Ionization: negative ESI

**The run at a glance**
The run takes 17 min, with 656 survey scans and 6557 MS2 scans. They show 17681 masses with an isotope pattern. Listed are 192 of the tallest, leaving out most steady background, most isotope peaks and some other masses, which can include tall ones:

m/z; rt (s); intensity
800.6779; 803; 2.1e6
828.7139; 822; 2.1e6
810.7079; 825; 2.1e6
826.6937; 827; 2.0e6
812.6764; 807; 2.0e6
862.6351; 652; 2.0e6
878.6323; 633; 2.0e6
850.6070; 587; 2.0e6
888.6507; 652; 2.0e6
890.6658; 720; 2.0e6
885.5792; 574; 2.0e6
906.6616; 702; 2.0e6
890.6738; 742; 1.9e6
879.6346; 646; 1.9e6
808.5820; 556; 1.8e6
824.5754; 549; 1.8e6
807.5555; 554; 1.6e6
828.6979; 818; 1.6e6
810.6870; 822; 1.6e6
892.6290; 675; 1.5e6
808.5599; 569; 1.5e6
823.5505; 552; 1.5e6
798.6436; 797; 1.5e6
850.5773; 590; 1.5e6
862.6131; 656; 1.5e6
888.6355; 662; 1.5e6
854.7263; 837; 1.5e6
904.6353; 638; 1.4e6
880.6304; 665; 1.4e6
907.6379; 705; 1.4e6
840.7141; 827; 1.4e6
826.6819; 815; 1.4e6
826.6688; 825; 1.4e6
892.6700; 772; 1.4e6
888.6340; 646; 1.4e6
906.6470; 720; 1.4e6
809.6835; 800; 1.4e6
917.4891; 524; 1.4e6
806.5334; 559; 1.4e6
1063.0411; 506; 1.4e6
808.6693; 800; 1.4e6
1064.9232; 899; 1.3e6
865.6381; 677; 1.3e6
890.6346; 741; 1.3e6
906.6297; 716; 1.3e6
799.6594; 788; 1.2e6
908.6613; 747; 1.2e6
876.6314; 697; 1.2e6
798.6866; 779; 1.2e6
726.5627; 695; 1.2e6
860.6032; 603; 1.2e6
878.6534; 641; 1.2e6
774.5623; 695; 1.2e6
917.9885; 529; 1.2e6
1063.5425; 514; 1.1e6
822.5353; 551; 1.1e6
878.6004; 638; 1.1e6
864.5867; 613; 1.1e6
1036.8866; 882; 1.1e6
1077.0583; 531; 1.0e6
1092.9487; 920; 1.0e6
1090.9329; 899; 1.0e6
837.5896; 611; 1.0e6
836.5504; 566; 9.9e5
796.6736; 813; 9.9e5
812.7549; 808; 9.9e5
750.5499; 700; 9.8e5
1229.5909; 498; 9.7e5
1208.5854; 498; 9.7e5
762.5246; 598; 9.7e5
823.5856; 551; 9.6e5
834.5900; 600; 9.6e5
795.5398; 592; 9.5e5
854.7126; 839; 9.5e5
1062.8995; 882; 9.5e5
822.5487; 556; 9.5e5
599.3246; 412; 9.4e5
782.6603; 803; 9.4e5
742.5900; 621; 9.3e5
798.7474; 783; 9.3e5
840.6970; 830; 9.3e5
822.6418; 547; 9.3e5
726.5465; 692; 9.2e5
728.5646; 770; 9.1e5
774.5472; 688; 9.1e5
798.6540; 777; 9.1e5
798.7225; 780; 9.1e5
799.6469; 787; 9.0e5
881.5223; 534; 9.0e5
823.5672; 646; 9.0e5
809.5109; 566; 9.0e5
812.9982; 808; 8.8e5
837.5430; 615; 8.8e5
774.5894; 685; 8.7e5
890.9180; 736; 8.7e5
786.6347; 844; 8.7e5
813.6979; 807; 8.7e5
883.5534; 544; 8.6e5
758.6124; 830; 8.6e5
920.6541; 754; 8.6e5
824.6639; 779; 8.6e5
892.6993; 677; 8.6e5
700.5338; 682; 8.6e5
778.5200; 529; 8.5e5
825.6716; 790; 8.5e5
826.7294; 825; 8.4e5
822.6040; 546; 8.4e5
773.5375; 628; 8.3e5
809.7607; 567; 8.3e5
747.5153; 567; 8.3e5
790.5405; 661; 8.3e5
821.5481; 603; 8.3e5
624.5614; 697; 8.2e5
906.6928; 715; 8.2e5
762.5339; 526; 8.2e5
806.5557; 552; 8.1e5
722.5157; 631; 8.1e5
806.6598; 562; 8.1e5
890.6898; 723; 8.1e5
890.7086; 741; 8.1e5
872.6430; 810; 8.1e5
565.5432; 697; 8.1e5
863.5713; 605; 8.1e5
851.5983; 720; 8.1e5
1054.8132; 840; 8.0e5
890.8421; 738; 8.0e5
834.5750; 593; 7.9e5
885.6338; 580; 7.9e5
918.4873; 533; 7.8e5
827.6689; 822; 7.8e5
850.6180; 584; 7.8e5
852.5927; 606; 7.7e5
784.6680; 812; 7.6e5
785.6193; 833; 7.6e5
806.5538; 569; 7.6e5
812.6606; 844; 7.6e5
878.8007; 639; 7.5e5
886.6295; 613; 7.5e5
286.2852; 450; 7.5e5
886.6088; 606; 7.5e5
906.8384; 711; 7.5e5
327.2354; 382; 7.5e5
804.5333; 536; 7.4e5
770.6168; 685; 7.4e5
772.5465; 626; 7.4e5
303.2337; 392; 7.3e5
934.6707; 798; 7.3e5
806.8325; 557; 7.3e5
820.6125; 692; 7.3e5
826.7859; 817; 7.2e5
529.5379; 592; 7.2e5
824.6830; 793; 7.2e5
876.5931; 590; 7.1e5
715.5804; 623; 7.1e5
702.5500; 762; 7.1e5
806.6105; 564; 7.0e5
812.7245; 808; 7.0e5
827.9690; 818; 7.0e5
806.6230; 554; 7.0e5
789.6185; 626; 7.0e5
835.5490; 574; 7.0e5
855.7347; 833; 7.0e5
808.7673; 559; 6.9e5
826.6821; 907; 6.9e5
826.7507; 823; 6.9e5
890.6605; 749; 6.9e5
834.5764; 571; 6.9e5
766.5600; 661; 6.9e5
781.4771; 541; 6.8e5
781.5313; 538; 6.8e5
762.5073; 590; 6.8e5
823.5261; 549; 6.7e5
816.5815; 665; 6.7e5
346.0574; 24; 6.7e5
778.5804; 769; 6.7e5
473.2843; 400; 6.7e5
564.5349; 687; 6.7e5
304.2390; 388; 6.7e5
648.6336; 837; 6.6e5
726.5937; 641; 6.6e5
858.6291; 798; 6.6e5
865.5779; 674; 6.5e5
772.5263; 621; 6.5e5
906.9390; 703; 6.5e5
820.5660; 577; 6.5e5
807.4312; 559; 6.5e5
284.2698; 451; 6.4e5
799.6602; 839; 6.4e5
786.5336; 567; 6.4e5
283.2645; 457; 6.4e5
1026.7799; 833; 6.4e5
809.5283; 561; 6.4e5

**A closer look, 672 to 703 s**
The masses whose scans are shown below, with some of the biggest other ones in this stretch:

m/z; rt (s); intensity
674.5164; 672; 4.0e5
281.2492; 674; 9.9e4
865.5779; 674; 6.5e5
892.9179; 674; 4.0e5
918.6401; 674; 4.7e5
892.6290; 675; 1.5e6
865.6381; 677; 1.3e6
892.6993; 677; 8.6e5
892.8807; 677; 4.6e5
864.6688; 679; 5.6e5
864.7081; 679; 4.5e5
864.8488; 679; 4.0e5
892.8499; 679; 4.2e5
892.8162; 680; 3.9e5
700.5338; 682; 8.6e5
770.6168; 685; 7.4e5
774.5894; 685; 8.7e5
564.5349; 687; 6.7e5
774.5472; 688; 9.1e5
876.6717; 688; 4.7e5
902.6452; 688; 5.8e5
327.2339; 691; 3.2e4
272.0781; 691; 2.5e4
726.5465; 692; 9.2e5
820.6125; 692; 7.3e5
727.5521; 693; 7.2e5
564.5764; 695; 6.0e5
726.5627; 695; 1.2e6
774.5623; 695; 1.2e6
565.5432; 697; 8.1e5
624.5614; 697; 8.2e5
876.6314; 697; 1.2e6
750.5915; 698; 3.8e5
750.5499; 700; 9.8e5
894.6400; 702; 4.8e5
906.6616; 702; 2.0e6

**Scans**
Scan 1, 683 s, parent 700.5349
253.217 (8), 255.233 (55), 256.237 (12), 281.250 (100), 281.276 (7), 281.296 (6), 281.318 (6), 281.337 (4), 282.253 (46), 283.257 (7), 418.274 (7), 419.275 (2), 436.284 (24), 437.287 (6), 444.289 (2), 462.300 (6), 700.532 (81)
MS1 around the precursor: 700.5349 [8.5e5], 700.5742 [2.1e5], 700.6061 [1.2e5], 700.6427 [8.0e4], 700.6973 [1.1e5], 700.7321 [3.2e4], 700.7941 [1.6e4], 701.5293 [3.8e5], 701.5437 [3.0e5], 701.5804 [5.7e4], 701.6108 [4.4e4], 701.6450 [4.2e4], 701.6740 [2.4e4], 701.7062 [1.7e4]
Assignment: C39H75NO7P-; most likely C39H76NO7P as [M-H]-. No structure assigned. Estimated probability 0.94. Likely class: Glycerophospholipids.
Annotated peaks:
  253.217: C16H29O2-
  255.233: C16H31O2-
  281.250: C18H33O2-
  418.274: C21H41NO5P-
  436.284: C21H43NO6P-
  462.300: C23H45NO6P-
  700.532: C39H75NO7P- precursor

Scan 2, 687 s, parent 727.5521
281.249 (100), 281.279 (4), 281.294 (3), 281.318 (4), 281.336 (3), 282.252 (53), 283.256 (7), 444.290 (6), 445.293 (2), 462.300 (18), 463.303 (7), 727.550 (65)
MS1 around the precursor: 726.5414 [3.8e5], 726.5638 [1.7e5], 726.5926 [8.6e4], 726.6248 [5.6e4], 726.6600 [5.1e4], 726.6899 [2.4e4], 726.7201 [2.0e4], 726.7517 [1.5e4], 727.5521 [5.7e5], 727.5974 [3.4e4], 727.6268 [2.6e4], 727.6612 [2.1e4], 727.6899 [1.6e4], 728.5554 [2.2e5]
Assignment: Likely the lipid PE O-36:3 (C41H78NO7P, [M-H]-). The selected precursor is its M+1 isotope peak. Estimated probability 0.86.

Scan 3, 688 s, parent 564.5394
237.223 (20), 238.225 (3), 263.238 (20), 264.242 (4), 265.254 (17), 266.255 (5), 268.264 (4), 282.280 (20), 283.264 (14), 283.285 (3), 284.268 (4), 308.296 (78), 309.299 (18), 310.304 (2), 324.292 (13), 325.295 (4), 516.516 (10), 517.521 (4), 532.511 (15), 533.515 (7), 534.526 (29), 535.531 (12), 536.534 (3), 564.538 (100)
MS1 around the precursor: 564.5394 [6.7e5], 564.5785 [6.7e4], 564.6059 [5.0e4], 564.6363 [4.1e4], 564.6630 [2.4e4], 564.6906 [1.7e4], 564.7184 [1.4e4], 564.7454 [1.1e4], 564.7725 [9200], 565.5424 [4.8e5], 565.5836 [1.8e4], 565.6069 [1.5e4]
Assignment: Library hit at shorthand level: Cer 36:1;O2 | C36H71NO3 | [M-H]-. Only the total of carbons and double bonds is known. (ceramide).
Annotated peaks:
  237.223: C16H29O-
  263.238: C18H31O-
  265.254: C18H33O-
  268.264: C17H34NO-
  282.280: C18H36NO-
  283.264: C18H35O2-
  308.296: C20H38NO-
  324.292: C20H38NO2-
  516.516: C35H66NO-
  532.511: C35H66NO2-
  564.538: C36H70NO3- precursor

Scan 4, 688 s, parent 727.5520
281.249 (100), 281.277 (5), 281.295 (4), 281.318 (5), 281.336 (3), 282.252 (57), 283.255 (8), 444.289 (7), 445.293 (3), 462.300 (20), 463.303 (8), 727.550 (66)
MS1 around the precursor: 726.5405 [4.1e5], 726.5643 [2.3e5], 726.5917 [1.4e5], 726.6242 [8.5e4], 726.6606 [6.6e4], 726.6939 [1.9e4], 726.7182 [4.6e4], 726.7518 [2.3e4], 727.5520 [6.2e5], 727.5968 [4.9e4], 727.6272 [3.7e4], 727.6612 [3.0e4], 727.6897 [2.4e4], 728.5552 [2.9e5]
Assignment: Likely the lipid PE O-36:3 (C41H78NO7P, [M-H]-). The selected precursor is its M+1 isotope peak. Estimated probability 0.85.

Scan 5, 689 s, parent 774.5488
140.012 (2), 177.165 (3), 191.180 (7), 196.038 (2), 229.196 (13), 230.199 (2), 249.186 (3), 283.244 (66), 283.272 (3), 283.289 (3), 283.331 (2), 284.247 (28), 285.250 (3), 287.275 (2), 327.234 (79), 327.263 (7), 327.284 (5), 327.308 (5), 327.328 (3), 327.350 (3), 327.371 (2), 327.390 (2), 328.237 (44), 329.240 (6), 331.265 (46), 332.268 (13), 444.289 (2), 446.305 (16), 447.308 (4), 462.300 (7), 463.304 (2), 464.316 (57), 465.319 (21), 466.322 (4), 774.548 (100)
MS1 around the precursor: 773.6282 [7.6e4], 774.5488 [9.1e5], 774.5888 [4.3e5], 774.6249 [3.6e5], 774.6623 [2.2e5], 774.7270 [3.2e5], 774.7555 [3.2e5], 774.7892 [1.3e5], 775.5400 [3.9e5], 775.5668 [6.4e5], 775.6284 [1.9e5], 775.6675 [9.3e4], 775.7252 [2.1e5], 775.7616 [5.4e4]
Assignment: Tentative: PE O-40:7 (C45H78NO7P, [M-H]-). Only the total of carbons and double bonds is known. Belongs to ether phosphatidylethanolamine.
Annotated peaks:
  177.165: C13H21-
  196.038: C5H11NO5P-
  229.196: C17H25-
  249.186: C16H25O2-
  283.244: C21H31-
  446.305: C23H45NO5P-
  774.548: C45H77NO7P- precursor

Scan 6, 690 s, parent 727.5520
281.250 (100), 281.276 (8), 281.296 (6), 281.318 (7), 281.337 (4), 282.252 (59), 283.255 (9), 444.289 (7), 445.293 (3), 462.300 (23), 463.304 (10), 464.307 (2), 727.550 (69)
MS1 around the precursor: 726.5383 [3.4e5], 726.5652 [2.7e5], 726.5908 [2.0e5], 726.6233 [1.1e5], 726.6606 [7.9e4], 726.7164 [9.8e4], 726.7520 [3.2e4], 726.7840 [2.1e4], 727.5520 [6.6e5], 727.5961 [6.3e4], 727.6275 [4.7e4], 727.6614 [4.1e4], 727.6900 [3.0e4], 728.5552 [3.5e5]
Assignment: Likely the lipid PE O-36:3 (C41H78NO7P, [M-H]-). The selected precursor is its M+1 isotope peak. Estimated probability 0.83.

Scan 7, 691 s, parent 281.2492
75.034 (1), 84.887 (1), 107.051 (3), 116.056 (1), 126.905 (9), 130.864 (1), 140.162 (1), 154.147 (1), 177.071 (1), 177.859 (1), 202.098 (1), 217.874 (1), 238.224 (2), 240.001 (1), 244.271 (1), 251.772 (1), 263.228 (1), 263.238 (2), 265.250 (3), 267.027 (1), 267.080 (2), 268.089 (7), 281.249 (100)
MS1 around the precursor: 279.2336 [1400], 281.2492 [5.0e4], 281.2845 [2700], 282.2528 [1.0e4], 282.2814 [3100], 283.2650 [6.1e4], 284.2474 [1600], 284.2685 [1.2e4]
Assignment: Composition C18H33O2-; not identified further. Possibly formed in the source.

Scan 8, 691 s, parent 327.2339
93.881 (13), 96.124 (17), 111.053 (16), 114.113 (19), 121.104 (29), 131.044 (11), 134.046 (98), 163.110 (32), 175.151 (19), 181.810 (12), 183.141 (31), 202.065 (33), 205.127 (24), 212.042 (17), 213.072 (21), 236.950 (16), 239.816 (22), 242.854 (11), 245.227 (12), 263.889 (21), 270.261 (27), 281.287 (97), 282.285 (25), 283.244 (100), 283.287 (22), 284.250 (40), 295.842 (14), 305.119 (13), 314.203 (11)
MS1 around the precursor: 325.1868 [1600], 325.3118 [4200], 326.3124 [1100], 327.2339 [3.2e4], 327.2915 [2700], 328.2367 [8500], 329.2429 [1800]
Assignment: Precursor loses CO2 to 283.244. No formula scored well. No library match.

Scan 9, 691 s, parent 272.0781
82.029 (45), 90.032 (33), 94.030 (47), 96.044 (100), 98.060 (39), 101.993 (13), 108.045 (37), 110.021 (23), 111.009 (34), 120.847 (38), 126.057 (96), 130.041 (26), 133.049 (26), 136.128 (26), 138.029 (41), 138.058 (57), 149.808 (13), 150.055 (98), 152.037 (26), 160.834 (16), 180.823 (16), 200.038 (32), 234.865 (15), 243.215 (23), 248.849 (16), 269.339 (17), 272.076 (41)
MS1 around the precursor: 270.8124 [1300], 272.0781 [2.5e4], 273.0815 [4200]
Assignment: Precursor loses C6H8O6 to 96.044. No formula scored well. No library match.

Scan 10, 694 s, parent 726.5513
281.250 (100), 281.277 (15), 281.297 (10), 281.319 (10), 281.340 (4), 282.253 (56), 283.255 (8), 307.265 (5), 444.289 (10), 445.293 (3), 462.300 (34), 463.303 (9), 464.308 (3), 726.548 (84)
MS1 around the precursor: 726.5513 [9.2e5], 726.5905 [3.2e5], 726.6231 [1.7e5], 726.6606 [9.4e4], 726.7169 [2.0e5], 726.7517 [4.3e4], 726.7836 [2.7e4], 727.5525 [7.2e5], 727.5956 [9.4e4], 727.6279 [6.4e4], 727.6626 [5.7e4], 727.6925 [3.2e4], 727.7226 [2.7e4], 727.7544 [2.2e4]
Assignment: [M-H]- of PE O-36:3, C41H78NO7P. Estimated probability 0.91.
Annotated peaks:
  281.250: C18H33O2-
  307.265: C20H35O2-
  444.289: C23H43NO5P-
  462.300: C23H45NO6P-
  726.548: C41H77NO7P- precursor

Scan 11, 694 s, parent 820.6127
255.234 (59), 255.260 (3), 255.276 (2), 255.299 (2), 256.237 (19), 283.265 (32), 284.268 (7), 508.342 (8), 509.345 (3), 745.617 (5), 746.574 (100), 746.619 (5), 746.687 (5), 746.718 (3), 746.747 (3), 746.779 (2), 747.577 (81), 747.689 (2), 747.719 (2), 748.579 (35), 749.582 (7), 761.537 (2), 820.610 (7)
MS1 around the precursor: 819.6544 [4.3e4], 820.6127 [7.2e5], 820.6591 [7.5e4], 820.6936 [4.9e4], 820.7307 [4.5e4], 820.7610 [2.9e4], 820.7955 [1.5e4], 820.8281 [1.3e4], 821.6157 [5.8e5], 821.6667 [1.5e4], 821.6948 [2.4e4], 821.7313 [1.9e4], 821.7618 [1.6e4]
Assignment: phosphatidylcholine; PC 16:0_18:0; C42H84NO8P; [M+CH3COO]-.
Annotated peaks:
  255.234: C16H31O2-
  283.265: C18H35O2-
  508.342: C25H51NO7P-
  820.610: C44H87NO10P- precursor

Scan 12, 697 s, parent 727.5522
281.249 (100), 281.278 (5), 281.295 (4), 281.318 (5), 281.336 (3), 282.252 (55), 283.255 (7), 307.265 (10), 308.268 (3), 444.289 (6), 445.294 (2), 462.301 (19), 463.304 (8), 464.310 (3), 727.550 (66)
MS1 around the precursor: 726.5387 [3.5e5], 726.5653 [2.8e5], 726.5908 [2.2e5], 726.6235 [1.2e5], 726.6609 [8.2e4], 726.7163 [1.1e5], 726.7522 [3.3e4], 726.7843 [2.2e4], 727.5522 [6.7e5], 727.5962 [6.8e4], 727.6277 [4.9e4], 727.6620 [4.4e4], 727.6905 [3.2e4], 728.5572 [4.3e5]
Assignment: Likely the lipid PE O-36:3 (C41H78NO7P, [M-H]-). The selected precursor is its M+1 isotope peak. Estimated probability 0.73.

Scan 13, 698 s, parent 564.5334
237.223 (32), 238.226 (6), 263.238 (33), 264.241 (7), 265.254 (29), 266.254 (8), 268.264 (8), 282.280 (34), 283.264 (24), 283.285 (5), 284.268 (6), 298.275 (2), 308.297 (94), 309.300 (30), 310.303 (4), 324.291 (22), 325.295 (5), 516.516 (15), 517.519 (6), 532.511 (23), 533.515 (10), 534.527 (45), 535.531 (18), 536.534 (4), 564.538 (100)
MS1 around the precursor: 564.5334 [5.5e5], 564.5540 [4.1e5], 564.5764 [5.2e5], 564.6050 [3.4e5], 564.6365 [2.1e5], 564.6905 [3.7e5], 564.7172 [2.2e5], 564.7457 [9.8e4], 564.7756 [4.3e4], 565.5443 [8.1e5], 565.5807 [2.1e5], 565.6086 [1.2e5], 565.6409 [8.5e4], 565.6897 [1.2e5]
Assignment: Best ion formula, uncertain: C36H70NO3-. This ion alone may not settle the call. Estimated probability 0.81. The spectrum may be mixed.
Annotated peaks:
  237.223: C16H29O-
  263.238: C18H31O-
  265.254: C18H33O-
  268.264: C17H34NO-
  282.280: C18H36NO-
  283.264: C18H35O2-
  308.297: C20H38NO-
  324.291: C20H38NO2-
  516.516: C35H66NO-
  532.511: C35H66NO2-
  534.527: C35H68NO2-
  564.538: C36H70NO3- precursor

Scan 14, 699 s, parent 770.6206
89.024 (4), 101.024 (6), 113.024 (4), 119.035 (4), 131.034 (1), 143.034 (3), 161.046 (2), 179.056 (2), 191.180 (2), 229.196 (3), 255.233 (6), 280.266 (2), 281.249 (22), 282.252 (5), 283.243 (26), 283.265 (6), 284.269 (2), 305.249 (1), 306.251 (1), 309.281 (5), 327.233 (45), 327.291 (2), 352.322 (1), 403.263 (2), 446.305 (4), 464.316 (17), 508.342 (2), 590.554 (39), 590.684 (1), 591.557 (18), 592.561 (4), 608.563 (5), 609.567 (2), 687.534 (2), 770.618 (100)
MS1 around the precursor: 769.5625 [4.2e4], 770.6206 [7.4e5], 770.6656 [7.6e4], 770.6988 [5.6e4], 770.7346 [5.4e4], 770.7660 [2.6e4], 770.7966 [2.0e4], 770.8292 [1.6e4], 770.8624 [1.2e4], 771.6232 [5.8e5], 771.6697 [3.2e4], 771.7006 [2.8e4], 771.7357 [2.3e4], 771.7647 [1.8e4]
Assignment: Precursor loses C6H10O5 to 608.563, C6H12O6 to 590.554. No formula scored well. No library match.

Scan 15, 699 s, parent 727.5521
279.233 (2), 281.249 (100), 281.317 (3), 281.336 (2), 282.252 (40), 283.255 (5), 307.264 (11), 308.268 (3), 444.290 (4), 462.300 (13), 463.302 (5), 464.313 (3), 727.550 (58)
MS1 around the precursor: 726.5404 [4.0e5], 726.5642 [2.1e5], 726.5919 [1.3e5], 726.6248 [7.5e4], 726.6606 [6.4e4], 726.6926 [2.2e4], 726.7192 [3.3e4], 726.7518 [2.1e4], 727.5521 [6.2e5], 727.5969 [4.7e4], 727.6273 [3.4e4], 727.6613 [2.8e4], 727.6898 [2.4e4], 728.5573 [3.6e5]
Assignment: Likely the lipid PE O-36:3 (C41H78NO7P, [M-H]-). The selected precursor is its M+1 isotope peak. Estimated probability 0.86.

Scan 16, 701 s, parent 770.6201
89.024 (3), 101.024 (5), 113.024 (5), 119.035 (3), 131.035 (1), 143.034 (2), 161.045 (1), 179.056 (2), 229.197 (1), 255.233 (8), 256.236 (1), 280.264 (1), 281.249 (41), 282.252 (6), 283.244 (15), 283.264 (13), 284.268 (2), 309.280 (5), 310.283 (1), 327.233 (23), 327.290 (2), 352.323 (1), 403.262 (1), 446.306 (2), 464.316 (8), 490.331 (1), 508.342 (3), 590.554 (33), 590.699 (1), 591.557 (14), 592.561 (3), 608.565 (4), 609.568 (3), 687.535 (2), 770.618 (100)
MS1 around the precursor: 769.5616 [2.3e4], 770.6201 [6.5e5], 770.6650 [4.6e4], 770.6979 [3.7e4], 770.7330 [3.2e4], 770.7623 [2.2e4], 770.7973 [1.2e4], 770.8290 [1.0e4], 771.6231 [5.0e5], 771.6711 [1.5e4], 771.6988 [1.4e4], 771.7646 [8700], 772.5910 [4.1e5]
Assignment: Best ion formula, uncertain: C44H84NO9-. Estimated probability 0.59.
Annotated peaks:
  89.024: C3H5O3-
  101.024: C4H5O3-
  113.024: C5H5O3-
  119.035: C4H7O4-
  143.034: C6H7O4-
  179.056: C6H11O6-
  255.233: C16H31O2-
  281.249: C18H33O2-
  283.244: C21H31-
  283.264: C18H35O2-
  309.280: C20H37O2-
  327.233: C22H31O2-
  327.290: C20H39O3-
  590.554: C38H72NO3-
  608.565: C38H74NO4-
  770.618: C44H84NO9- precursor

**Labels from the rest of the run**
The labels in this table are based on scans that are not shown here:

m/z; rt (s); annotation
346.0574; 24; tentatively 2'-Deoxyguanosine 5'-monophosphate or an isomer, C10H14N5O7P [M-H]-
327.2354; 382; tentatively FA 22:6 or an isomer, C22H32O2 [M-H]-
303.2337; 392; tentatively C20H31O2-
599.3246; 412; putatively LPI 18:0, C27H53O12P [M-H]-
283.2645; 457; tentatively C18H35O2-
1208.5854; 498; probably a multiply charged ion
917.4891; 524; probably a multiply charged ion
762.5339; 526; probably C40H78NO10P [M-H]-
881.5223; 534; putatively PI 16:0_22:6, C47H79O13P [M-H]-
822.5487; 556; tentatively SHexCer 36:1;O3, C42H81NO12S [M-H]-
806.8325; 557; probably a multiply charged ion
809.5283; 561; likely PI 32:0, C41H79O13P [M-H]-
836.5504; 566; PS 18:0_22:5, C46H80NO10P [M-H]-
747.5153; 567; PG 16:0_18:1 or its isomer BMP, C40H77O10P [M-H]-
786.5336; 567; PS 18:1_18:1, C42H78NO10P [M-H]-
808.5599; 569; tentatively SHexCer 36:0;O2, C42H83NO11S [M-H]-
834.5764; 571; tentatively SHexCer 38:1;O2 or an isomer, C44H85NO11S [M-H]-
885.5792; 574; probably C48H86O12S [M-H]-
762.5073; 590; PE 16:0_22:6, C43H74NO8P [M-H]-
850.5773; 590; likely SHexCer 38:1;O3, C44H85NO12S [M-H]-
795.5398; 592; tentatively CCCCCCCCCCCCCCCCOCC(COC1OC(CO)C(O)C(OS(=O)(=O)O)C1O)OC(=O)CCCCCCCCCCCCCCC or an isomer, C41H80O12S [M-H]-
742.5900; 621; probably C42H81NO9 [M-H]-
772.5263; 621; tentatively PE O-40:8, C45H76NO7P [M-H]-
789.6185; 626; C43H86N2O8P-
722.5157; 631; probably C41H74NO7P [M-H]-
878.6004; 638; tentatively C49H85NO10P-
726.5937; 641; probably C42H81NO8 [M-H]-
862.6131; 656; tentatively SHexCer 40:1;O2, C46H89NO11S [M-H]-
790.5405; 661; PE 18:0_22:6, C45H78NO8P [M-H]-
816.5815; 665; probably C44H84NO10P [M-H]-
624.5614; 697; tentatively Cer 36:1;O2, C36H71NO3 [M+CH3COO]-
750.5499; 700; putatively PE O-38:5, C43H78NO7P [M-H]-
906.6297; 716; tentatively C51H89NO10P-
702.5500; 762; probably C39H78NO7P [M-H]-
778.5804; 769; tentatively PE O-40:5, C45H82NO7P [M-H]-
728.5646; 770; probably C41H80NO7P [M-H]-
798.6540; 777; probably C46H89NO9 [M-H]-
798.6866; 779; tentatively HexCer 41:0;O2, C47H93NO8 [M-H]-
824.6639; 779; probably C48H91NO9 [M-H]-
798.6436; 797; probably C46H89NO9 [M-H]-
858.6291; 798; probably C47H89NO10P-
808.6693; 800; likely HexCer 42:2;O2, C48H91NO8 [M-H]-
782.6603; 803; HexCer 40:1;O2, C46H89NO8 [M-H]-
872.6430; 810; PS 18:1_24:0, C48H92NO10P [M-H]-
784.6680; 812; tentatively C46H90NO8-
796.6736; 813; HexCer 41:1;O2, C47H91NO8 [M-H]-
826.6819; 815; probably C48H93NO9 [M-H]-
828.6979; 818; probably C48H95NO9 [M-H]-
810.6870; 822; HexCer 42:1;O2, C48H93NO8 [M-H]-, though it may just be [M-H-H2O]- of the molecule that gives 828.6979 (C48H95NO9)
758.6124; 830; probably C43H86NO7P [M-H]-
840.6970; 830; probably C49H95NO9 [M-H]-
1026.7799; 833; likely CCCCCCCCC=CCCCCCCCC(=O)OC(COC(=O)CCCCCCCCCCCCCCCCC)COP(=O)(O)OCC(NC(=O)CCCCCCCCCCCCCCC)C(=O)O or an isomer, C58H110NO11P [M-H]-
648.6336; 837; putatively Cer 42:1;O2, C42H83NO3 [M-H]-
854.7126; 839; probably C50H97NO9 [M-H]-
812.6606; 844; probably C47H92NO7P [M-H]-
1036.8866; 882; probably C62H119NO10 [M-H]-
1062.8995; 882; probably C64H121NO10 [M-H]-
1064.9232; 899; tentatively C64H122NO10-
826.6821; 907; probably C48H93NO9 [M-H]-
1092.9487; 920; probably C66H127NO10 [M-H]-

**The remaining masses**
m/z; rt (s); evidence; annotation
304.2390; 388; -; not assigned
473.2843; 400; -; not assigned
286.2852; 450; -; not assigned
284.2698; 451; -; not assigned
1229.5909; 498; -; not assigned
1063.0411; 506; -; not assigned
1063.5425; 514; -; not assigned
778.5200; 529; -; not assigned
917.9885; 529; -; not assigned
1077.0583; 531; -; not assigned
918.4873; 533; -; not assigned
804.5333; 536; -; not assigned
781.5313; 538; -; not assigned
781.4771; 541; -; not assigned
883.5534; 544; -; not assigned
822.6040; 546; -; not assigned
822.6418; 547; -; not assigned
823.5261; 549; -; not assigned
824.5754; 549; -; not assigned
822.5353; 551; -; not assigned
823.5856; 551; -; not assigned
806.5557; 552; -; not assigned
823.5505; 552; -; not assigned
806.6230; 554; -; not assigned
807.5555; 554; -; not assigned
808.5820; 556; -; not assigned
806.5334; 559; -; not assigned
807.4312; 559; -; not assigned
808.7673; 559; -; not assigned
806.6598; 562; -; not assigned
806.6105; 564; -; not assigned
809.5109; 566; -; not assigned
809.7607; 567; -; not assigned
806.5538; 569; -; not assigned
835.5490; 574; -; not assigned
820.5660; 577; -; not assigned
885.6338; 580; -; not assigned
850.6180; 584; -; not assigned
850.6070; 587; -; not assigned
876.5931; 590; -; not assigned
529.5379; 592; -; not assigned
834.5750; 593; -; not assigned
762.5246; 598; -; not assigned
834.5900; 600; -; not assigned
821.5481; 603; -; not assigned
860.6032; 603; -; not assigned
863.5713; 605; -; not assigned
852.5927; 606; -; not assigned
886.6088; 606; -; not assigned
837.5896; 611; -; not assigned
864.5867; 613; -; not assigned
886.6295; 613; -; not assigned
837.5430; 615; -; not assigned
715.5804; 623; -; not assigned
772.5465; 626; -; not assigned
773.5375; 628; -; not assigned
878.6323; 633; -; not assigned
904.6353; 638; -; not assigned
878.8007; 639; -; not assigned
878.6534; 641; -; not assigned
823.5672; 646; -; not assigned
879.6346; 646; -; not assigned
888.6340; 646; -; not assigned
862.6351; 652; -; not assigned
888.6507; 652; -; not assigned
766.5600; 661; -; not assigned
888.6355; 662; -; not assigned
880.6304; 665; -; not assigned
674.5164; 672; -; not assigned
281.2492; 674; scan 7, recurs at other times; probably C18H33O2- (perhaps background, or a peak's tail)
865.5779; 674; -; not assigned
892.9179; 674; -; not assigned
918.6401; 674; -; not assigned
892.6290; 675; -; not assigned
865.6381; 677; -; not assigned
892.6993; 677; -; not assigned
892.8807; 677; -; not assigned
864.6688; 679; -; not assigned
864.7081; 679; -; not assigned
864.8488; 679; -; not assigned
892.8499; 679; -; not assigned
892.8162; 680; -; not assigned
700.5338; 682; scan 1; probably C39H76NO7P [M-H]-
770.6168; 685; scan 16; tentatively C44H84NO9-
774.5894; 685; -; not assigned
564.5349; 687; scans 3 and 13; putatively Cer 36:1;O2, C36H71NO3 [M-H]-
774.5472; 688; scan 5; tentatively PE O-40:7 or an isomer, C45H78NO7P [M-H]-
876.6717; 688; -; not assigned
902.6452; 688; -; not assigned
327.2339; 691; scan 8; not assigned
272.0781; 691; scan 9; not assigned
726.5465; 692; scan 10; PE O-36:3, C41H78NO7P [M-H]-
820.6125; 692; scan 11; PC 16:0_18:0, C42H84NO8P [M+CH3COO]-
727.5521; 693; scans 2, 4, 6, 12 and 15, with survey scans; probably an isotope peak of 726.5465
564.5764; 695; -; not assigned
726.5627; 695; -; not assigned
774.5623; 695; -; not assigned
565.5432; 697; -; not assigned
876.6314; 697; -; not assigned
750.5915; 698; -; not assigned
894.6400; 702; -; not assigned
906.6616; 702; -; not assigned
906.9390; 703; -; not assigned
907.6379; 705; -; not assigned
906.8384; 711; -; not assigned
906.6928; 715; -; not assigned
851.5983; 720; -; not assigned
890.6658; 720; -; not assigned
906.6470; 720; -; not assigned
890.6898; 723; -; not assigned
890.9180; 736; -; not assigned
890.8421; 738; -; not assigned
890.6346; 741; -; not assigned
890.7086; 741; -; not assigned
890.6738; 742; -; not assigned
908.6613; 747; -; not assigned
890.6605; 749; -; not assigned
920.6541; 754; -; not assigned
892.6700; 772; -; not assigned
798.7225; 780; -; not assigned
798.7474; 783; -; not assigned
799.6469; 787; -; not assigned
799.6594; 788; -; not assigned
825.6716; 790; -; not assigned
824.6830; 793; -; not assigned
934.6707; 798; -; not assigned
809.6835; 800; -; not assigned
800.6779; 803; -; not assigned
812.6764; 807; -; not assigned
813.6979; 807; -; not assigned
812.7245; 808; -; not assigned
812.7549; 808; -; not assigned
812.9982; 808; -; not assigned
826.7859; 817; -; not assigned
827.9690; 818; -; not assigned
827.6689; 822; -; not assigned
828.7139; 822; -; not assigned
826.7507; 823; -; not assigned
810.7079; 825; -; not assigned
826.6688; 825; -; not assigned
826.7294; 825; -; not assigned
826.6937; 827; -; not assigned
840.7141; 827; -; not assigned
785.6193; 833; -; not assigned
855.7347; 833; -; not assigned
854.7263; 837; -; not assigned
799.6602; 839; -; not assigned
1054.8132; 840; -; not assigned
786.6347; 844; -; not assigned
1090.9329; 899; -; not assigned